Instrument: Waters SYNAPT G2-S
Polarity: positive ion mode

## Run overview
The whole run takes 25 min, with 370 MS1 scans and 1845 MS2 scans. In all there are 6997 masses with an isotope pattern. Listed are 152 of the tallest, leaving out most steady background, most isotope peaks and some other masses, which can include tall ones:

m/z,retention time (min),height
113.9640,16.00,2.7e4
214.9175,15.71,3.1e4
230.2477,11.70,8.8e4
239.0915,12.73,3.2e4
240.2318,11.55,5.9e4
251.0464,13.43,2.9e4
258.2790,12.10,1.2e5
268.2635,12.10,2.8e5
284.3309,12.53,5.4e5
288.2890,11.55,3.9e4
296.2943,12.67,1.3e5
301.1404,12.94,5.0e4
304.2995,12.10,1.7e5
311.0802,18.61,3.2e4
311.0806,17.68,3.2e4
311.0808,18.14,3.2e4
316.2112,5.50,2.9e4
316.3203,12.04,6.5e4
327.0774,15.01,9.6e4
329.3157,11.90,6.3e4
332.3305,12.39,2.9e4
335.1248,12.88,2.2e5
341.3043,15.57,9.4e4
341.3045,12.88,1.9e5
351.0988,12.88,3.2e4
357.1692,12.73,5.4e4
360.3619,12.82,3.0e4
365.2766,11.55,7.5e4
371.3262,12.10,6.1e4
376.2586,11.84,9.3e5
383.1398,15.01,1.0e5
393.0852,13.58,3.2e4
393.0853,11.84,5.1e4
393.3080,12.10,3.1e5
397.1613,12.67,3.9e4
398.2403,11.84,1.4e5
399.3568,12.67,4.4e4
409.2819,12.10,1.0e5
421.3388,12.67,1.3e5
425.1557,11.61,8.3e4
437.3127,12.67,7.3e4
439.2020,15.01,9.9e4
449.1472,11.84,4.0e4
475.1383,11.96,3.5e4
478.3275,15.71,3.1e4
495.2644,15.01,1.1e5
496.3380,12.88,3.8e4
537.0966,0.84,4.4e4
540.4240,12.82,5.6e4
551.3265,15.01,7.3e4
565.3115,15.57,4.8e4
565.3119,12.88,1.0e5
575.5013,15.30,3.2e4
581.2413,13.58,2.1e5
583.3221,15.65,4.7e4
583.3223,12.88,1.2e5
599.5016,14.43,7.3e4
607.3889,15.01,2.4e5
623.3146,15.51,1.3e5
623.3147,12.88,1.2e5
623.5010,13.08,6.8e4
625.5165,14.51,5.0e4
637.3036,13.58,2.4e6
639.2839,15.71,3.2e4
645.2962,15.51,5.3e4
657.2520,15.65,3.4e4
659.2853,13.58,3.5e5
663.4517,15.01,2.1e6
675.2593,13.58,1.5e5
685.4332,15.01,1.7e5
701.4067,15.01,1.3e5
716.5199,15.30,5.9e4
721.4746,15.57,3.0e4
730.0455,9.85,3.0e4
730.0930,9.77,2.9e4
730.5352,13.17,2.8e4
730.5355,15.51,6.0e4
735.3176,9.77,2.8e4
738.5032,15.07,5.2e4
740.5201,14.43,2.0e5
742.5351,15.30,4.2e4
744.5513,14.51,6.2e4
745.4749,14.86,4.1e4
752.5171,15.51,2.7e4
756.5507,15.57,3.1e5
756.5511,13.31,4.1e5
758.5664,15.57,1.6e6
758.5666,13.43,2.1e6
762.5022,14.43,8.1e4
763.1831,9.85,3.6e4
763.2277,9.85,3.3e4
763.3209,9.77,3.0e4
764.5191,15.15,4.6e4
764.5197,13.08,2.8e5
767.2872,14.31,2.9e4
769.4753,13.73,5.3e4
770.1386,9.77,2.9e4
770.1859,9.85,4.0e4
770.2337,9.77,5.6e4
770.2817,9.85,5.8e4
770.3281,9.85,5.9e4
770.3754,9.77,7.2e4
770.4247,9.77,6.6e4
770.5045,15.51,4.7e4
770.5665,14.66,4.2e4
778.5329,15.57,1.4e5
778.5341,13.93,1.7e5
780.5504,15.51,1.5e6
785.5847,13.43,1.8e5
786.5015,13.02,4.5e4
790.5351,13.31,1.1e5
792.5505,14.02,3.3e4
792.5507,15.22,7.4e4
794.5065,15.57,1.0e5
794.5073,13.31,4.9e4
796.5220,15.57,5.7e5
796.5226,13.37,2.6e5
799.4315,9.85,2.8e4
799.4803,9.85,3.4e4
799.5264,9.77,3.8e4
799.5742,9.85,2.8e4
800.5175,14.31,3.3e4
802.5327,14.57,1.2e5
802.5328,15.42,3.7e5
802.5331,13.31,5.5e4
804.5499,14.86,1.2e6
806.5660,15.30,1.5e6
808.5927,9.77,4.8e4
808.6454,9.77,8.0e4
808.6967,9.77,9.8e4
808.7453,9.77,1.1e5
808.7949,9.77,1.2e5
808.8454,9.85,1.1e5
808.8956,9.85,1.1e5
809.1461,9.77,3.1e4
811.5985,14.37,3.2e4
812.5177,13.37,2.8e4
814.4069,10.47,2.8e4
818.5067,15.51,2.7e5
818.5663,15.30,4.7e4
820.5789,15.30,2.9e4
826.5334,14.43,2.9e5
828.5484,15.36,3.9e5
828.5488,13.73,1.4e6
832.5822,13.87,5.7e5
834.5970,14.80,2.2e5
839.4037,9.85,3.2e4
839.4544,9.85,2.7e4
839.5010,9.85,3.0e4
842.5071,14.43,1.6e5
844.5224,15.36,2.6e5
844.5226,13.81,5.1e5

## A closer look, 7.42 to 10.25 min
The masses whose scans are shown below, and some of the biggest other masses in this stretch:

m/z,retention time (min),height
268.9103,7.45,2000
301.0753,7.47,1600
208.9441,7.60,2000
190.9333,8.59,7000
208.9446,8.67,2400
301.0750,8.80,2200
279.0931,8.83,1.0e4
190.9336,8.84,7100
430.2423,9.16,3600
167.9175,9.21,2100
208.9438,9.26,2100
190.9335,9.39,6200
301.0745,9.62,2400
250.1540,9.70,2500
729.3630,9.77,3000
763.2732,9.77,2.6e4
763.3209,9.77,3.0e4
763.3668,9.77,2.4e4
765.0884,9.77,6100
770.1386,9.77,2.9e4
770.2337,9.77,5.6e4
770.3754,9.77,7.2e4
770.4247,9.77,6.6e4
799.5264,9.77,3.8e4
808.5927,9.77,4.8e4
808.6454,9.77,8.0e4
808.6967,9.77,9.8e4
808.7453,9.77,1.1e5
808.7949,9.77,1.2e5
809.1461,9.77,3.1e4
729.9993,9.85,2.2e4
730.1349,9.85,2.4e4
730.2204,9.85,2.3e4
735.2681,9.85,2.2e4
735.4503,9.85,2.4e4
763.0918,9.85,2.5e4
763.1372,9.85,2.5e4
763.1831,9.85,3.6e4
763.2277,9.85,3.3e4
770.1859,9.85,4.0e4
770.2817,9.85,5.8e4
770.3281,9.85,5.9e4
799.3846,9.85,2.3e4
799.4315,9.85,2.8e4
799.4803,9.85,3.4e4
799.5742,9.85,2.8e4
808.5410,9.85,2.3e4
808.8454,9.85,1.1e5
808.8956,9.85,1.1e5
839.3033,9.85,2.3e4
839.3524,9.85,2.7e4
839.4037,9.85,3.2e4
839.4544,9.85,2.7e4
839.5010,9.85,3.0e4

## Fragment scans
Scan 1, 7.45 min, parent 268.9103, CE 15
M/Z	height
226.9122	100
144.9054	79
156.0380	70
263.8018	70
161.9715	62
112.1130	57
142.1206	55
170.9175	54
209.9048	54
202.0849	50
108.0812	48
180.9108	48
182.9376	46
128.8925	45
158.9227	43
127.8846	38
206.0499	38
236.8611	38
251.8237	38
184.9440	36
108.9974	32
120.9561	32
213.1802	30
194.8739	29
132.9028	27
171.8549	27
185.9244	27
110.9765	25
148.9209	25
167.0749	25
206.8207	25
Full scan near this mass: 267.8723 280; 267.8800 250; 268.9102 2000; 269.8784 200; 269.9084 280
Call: Not annotated.

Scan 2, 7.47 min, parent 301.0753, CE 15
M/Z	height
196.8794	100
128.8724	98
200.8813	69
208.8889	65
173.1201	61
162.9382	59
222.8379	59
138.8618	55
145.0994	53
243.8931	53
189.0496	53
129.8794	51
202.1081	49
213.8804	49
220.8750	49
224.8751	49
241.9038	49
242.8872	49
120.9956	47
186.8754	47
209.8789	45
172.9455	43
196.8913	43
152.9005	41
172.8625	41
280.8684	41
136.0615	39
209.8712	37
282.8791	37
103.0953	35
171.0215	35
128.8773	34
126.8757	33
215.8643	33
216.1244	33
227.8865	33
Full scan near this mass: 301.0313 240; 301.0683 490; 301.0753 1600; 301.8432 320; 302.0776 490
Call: Composition C18H15NaOP+; not identified further. Another ion of the same compound would help confirm this. Much of the strong signal is not assigned to this ion. The spectrum may be mixed.

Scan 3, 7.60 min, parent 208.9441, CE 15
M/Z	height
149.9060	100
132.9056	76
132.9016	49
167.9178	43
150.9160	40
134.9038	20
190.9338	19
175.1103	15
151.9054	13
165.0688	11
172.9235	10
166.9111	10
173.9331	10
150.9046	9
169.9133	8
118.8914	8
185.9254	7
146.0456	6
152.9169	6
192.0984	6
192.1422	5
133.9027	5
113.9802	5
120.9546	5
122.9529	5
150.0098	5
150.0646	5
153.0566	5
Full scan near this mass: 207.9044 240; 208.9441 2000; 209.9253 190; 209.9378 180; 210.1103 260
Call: Likely inorganic or metal-containing ion.

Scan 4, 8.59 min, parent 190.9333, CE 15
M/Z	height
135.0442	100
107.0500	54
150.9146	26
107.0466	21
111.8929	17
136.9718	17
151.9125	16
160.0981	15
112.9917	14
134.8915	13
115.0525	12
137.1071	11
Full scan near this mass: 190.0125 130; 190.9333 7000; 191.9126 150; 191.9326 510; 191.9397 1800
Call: Not annotated.

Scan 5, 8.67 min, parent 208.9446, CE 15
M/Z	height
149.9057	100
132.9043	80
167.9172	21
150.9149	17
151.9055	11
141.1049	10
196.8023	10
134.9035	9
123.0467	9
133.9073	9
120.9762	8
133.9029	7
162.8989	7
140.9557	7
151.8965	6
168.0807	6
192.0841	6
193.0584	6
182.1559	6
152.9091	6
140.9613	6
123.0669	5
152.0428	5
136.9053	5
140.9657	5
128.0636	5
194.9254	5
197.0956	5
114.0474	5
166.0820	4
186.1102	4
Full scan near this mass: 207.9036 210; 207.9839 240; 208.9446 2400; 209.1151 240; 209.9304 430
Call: Likely inorganic or metal-containing ion.

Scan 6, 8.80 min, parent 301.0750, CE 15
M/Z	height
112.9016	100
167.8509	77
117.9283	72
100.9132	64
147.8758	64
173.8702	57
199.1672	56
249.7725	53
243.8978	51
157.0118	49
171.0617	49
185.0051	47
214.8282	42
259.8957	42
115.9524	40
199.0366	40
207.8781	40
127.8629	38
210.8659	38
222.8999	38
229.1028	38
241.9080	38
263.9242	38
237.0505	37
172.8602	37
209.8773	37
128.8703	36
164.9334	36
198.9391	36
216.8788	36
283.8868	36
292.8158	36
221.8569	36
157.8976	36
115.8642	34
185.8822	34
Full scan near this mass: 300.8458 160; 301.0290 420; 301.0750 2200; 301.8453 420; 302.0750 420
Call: Tentative composition C18H15NaOP+. Another ion of the same compound would help confirm this. Much of the strong signal is not assigned to this ion.

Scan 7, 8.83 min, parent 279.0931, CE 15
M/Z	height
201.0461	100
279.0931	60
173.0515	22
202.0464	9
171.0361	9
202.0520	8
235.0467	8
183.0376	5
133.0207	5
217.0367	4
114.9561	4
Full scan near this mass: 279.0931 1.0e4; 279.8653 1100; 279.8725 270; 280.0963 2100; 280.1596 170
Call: Mass differences fit C6H6 to 201.0461. [M+H]+ of C18H15OP; best candidate, uncertain: Triphenylphosphine oxide, O=P(c1ccccc1)(c1ccccc1)c1ccccc1. This scan alone may not settle the call.
Candidates for C18H15OP [M+H]+, with the chance of each: Triphenylphosphine oxide, O=P(c1ccccc1)(c1ccccc1)c1ccccc1 (0.69); none of these (0.31)

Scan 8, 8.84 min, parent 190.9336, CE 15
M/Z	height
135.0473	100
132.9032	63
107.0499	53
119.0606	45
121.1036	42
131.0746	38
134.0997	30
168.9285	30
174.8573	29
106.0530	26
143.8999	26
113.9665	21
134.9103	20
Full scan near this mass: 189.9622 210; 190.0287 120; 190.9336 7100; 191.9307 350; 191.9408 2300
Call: Not annotated.

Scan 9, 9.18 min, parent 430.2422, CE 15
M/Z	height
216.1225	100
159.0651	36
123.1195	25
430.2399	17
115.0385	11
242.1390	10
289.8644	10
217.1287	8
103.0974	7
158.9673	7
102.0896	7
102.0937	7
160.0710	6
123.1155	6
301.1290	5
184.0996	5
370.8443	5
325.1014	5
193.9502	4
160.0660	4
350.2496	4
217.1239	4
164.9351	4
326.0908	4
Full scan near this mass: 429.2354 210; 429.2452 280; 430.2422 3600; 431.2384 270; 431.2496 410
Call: Tentative composition C21H36NO8+.

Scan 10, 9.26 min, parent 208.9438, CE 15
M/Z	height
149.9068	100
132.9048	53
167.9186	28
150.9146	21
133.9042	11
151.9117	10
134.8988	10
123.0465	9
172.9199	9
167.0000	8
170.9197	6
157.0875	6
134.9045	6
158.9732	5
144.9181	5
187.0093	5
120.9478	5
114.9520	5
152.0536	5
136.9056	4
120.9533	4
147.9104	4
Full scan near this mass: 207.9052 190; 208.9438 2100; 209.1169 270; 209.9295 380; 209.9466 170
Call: Likely inorganic or metal-containing ion.

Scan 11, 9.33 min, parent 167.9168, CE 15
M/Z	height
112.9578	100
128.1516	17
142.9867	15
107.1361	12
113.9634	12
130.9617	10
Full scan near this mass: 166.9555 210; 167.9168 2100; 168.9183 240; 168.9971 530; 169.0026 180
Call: Likely inorganic or metal-containing ion.

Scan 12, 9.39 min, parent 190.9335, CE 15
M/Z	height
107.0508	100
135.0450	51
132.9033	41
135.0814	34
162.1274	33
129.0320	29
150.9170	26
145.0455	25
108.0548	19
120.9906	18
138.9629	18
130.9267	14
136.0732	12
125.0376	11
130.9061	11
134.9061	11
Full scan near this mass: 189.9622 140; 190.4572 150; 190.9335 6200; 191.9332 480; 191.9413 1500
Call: No confident match or formula.

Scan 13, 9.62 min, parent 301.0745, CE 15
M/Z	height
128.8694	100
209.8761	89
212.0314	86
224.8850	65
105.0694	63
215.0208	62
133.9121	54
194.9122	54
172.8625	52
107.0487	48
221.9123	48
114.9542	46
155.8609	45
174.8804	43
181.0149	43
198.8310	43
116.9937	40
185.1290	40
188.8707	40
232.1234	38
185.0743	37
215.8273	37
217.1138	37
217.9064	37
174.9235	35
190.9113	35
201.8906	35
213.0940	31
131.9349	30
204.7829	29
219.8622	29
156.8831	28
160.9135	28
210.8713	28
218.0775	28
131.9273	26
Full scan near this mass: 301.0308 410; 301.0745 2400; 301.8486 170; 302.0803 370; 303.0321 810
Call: Composition C18H15NaOP+; not identified further. Another ion of the same compound would help confirm this. Much of the strong signal is not assigned to this ion.

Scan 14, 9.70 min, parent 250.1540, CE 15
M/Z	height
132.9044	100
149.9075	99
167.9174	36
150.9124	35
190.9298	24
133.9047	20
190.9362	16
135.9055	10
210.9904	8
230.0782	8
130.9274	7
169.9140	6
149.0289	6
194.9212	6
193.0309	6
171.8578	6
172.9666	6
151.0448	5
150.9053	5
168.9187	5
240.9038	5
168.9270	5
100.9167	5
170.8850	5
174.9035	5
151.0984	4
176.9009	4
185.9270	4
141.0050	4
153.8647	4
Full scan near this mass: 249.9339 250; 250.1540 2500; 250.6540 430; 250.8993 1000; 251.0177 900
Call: Likely inorganic or metal-containing ion.

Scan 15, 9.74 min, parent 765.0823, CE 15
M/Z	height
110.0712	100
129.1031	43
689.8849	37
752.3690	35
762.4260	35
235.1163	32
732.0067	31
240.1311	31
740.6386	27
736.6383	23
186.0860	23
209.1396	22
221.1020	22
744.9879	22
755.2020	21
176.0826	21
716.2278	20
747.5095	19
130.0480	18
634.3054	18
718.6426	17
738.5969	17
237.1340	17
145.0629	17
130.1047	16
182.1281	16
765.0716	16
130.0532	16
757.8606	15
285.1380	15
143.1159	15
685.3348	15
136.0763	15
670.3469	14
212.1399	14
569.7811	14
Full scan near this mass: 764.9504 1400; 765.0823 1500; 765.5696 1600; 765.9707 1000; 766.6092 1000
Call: Unknown. The spectrum may be mixed.

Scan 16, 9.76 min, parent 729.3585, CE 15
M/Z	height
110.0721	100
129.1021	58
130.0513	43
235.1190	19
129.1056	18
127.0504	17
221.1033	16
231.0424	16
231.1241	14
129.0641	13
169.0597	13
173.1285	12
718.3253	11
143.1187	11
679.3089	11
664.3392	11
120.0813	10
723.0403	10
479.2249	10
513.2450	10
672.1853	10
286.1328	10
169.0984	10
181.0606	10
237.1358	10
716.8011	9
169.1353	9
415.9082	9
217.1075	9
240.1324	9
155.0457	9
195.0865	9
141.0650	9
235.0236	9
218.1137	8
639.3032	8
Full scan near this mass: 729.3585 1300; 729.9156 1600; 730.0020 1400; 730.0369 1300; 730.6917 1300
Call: No annotation. The spectrum may be mixed.

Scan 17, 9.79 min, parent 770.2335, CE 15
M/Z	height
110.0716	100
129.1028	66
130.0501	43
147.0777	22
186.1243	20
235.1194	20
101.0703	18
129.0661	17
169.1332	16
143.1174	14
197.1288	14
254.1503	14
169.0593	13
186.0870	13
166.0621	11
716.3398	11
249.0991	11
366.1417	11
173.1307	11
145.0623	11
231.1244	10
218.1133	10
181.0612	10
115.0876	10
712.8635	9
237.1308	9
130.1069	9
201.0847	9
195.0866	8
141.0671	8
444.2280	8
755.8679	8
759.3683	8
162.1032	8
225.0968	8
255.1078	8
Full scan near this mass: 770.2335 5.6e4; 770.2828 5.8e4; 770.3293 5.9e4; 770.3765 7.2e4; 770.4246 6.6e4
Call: Unknown. The spectrum may be mixed.

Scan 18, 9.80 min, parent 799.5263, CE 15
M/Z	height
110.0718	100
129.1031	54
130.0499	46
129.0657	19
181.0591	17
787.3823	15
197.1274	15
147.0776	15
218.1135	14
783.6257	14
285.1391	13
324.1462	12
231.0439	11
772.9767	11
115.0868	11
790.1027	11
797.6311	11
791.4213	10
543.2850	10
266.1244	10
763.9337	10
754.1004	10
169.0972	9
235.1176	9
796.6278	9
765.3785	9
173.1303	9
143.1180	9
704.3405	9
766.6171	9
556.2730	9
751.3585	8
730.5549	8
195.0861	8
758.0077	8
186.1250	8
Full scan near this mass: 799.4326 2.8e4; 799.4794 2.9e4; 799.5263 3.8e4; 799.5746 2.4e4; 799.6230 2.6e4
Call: No annotation. The spectrum may be mixed.

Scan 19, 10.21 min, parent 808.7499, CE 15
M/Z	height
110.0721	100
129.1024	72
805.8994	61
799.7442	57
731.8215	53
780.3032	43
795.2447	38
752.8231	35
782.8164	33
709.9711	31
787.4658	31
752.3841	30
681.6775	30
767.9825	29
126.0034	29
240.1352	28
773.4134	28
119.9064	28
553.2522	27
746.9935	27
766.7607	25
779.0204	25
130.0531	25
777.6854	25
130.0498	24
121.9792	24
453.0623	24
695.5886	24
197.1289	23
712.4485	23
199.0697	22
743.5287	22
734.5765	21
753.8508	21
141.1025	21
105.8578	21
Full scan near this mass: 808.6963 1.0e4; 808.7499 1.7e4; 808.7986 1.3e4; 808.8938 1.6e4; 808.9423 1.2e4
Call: Unknown. The spectrum may be mixed.

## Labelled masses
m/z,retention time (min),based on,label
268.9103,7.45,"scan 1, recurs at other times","not assigned (perhaps background, or a peak's tail)"
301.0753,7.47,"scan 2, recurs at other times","probably C18H15NaOP+ (the spectrum may be mixed) (perhaps background, or a peak's tail)"
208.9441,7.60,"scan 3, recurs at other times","probably an inorganic or metal-containing ion (perhaps background, or a peak's tail)"
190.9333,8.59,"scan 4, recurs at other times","not assigned (perhaps background, or a peak's tail)"
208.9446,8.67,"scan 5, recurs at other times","probably an inorganic or metal-containing ion (perhaps background, or a peak's tail)"
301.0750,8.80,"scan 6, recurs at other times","tentatively C18H15NaOP+ (the spectrum may be mixed) (perhaps background, or a peak's tail)"
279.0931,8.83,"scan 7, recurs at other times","tentatively Triphenylphosphine oxide, C18H15OP [M+H]+, usually a lab contaminant (perhaps background, or a peak's tail)"
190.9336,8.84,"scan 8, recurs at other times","not assigned (perhaps background, or a peak's tail)"
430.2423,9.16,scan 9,tentatively C21H36NO8+
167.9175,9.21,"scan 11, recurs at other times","probably an inorganic or metal-containing ion (perhaps background, or a peak's tail)"
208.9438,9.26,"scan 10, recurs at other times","probably an inorganic or metal-containing ion (perhaps background, or a peak's tail)"
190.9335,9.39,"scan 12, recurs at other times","not assigned (perhaps background, or a peak's tail)"
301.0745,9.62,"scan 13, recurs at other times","probably C18H15NaOP+ (the spectrum may be mixed) (perhaps background, or a peak's tail)"
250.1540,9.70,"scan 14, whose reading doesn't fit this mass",not assigned
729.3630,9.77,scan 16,not assigned
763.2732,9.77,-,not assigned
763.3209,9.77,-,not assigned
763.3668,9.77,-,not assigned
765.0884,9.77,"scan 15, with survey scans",probably an isotope peak of 764.7510
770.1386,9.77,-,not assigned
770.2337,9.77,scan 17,not assigned
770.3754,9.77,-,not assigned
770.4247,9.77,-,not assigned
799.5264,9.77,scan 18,not assigned
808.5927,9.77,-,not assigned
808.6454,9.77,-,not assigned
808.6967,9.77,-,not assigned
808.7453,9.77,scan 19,not assigned
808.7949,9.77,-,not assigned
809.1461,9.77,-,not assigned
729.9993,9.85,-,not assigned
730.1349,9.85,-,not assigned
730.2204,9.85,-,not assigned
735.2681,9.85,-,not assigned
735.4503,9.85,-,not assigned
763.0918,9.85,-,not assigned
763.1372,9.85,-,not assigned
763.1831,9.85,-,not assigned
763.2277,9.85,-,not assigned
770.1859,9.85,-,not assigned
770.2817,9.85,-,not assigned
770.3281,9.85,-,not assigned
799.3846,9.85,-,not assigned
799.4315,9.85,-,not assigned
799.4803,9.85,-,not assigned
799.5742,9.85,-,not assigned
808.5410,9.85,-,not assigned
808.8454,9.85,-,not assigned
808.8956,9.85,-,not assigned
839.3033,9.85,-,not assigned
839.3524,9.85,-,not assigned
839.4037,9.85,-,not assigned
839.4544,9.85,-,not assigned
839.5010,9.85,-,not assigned